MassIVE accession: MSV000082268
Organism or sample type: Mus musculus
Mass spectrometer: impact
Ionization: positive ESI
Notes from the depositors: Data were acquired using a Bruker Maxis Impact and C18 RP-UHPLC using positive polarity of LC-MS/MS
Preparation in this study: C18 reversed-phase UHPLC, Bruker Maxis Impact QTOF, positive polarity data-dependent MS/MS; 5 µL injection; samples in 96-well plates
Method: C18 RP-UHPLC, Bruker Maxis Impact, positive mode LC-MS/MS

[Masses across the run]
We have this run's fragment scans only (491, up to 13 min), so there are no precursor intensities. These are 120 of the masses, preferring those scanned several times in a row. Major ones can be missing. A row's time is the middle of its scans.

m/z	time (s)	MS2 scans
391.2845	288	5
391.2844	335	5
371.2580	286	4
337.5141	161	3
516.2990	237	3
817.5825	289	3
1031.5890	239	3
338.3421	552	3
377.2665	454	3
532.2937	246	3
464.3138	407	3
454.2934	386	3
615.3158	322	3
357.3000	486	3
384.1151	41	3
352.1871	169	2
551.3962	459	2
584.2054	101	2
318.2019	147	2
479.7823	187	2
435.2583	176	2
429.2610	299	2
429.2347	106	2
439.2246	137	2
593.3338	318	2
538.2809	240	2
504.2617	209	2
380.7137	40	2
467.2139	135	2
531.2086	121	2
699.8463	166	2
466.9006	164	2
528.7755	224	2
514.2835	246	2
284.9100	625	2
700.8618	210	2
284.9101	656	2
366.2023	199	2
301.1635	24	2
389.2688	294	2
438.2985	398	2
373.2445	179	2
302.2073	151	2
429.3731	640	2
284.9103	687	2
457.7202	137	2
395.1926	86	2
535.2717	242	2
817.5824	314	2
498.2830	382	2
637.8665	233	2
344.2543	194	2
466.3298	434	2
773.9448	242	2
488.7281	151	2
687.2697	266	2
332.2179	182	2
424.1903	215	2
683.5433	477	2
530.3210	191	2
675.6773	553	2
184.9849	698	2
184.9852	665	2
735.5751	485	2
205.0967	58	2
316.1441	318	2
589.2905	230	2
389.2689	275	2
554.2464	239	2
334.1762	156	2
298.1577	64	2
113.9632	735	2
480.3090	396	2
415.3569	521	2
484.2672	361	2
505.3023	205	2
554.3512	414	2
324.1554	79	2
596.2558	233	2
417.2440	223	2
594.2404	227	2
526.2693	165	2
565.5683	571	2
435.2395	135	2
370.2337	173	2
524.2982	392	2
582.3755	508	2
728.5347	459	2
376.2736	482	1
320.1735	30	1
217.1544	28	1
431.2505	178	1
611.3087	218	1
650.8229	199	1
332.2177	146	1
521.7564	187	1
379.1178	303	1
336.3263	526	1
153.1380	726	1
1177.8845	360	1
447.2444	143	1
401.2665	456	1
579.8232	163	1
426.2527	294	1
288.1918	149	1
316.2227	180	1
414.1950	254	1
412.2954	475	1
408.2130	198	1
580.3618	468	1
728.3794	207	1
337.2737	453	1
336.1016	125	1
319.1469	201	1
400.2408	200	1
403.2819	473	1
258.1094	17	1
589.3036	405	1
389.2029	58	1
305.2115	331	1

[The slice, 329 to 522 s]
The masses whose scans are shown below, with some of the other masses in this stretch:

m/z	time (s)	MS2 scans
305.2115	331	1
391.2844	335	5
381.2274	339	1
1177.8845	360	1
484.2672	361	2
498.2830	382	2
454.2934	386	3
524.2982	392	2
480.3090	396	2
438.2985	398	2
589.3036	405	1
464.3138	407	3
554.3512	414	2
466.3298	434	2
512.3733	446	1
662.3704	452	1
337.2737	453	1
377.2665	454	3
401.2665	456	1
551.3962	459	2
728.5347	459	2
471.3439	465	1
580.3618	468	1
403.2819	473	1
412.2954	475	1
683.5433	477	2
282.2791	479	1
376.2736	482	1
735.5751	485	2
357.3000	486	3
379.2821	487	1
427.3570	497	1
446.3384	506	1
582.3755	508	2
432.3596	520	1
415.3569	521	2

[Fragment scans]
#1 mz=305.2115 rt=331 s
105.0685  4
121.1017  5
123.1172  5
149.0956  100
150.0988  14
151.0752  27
C19H29O3+; most likely C19H28O3 as [M+H]+. No structure assigned. (p = 0.87).
Annotated peaks: m/z 121.1017 C9H13+ (loss of C10H16O3); m/z 123.1172 C9H15+ (loss of C10H14O3); m/z 149.0956 C10H13O+ (loss of C9H16O2); m/z 151.0752 C9H11O2+ (loss of C10H18O)

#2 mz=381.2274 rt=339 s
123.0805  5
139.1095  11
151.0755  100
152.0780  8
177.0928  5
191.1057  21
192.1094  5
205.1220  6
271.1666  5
Small ions: 151.0755 C9H11O2+, 123.0805 C8H11O+.

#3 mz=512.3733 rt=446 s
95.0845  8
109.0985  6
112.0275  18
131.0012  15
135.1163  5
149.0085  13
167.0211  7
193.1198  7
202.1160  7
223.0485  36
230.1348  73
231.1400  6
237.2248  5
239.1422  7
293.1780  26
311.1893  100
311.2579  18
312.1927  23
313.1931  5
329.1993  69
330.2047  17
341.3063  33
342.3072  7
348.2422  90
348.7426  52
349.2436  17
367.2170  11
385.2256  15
Small ions: 135.1163 C10H15+, 95.0845 C7H11+.

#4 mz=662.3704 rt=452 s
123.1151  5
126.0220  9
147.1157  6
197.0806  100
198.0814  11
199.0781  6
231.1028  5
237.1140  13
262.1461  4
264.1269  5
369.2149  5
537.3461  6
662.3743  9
Tentative composition C36H56NO8S+. A better scan would help confirm this. (p = 0.69).
Annotated peaks: m/z 126.0220 C2H8NO3S+; m/z 147.1157 C11H15+; m/z 197.0806 C10H13O4+; m/z 199.0781 C10H15O2S+; m/z 262.1461 C12H24NO3S+; m/z 264.1269 C11H22NO4S+; m/z 662.3743 C36H56NO8S+ precursor

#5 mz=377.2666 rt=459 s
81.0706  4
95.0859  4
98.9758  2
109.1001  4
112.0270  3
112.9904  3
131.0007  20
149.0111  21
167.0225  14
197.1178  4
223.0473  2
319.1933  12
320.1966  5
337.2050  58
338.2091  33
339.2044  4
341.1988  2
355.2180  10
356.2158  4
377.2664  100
Ion formula C21H38NaO4+; adduct and structure open. This ion alone may not settle the call. Some main peaks are unassigned, so the spectrum may be mixed.

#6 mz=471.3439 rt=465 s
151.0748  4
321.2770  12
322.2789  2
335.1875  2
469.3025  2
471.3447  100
Tentative composition C28H48NaO4+. (p = 0.64).
Annotated peaks: m/z 151.0748 C9H11O2+; m/z 471.3447 C28H48NaO4+ precursor

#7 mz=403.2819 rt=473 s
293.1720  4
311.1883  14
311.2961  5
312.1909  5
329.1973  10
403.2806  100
Tentative composition C23H40NaO4+. This ion alone may not settle the call.

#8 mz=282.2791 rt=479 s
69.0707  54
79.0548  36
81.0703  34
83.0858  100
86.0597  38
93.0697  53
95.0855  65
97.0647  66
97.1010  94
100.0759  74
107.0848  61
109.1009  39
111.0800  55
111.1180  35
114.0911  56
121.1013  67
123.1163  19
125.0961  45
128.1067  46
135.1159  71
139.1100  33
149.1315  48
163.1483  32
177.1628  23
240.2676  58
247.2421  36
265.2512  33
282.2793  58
A weak lead: FA 18:1 amide, C18H35NO, [M+H]+. (p = 0.51).
Annotated peaks: m/z 79.0548 C6H7+; m/z 81.0703 C6H9+; m/z 83.0858 C6H11+ (loss of C12H25NO); m/z 86.0597 C4H8NO+ (loss of C14H28); m/z 93.0697 C7H9+; m/z 95.0855 C7H11+ (loss of C11H25NO); m/z 97.0647 C6H9O+ (loss of C12H27N); m/z 97.1010 C7H13+ (loss of C11H23NO); m/z 100.0759 C5H10NO+ (loss of C13H26); m/z 107.0848 C8H11+; m/z 109.1009 C8H13+ (loss of C10H23NO); m/z 111.0800 C7H11O+ (loss of C11H25N); m/z 114.0911 C6H12NO+ (loss of C12H24); m/z 121.1013 C9H13+; m/z 123.1163 C9H15+ (loss of C9H21NO); m/z 125.0961 C8H13O+ (loss of C10H23N); m/z 128.1067 C7H14NO+ (loss of C11H22); m/z 135.1159 C10H15+; m/z 149.1315 C11H17+; m/z 240.2676 C16H34N+ (loss of C2H2O); m/z 247.2421 C18H31+ (loss of H2O + NH3); m/z 265.2512 C18H33O+ (loss of NH3); m/z 282.2793 C18H36NO+ precursor

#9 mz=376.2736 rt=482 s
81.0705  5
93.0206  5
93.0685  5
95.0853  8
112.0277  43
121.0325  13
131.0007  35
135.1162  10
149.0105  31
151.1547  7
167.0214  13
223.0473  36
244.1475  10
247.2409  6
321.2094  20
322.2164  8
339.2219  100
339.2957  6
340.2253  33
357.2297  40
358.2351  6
Small ions: 135.1162 C10H15+, 95.0853 C7H11+.

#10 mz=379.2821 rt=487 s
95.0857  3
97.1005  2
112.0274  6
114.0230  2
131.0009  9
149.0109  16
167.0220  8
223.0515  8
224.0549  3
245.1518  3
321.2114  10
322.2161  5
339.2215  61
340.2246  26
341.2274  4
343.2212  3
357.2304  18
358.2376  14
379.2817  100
Ion formula C21H40NaO4+; adduct and structure open. This ion alone may not settle the call. Some main peaks are unassigned, so the spectrum may be mixed.

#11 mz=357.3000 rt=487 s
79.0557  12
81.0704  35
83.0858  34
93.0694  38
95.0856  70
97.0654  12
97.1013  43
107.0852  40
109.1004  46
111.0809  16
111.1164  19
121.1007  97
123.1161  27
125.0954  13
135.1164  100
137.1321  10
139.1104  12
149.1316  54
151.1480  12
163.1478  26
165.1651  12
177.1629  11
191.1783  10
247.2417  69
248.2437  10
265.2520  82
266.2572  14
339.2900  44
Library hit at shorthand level: MG 18:1 | C21H40O4 | [M+H]+. Belongs to monoacylglycerol.
Annotated peaks: m/z 81.0704 C6H9+; m/z 83.0858 C6H11+; m/z 93.0694 C7H9+; m/z 95.0856 C7H11+; m/z 97.0654 C6H9O+; m/z 97.1013 C7H13+; m/z 107.0852 C8H11+; m/z 109.1004 C8H13+; m/z 111.0809 C7H11O+; m/z 111.1164 C8H15+; m/z 121.1007 C9H13+; m/z 123.1161 C9H15+; m/z 125.0954 C8H13O+; m/z 135.1164 C10H15+; m/z 137.1321 C10H17+; m/z 139.1104 C9H15O+; m/z 149.1316 C11H17+; m/z 151.1480 C11H19+; m/z 163.1478 C12H19+; m/z 177.1629 C13H21+; m/z 191.1783 C14H23+; m/z 247.2417 C18H31+; m/z 265.2520 C18H33O+ (loss of C3H8O3); m/z 339.2900 C21H39O3+ (loss of H2O)

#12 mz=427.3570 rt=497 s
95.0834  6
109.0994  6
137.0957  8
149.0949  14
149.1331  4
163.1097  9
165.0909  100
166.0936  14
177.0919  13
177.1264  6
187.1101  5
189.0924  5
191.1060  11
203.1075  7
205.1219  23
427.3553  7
C29H47O2+; most likely C29H46O2 as [M+H]+. No structure assigned. (p = 0.70). Likely class: Prenol lipids. A better scan would help confirm this.
Annotated peaks: m/z 137.0957 C9H13O+; m/z 149.0949 C10H13O+; m/z 165.0909 C10H13O2+; m/z 177.1264 C12H17O+; m/z 191.1060 C12H15O2+; m/z 205.1219 C13H17O2+; m/z 427.3553 C29H47O2+ precursor

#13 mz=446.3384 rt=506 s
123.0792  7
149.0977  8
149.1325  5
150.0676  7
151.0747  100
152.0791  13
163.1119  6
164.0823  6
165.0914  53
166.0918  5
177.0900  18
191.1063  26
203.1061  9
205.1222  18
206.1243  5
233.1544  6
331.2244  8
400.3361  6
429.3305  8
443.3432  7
Small ions: 163.1119 C11H15O+, 149.1325 C11H17+.

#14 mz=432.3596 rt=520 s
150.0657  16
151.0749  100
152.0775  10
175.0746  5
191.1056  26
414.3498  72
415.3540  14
Ranked ion formulas (unconfirmed): C24H51NO3P+ 0.17.

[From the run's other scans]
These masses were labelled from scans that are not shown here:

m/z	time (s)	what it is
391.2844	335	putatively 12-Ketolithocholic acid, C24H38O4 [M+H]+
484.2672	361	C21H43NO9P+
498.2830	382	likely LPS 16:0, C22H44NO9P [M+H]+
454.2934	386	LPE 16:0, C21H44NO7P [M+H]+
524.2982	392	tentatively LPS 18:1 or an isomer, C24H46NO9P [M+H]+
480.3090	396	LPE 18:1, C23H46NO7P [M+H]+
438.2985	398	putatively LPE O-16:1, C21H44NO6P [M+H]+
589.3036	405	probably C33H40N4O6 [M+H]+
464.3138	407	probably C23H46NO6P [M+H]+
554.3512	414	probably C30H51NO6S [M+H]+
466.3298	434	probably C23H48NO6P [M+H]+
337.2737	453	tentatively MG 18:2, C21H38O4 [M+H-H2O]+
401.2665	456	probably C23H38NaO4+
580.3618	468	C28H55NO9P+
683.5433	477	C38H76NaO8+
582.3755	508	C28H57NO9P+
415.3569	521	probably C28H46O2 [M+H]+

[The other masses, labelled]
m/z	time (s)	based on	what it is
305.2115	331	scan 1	probably C19H28O3 [M+H]+
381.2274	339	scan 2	unknown
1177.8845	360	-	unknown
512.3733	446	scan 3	unknown
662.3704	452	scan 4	tentatively C36H56NO8S+
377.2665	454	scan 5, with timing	probably [M+Na]+ of the molecule that gives 337.2737 (tentatively MG 18:2)
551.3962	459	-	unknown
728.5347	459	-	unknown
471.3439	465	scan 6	tentatively C28H48NaO4+
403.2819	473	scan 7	tentatively C23H40NaO4+
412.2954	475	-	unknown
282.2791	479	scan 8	tentatively FA 18:1 amide, C18H35NO [M+H]+, usually a lab contaminant
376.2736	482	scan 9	unknown
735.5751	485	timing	probably [2M+Na]+ of the molecule that gives 357.3000 (putatively MG 18:1)
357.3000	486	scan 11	putatively MG 18:1, C21H40O4 [M+H]+
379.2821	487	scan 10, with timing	probably [M+Na]+ of the molecule that gives 357.3000 (putatively MG 18:1)
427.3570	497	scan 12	probably C29H46O2 [M+H]+
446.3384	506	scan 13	unknown
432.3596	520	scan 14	unknown

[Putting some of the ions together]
- At 453 s, 2 masses probably come from one molecule, tentatively MG 18:2 (C21H38O4): 337.2737 [M+H-H2O]+ and 377.2665 [M+Na]+.
- At 486 s, 3 masses probably come from one molecule, putatively MG 18:1 (C21H40O4): 357.3000 [M+H]+, 379.2821 [M+Na]+ and 735.5751 [2M+Na]+.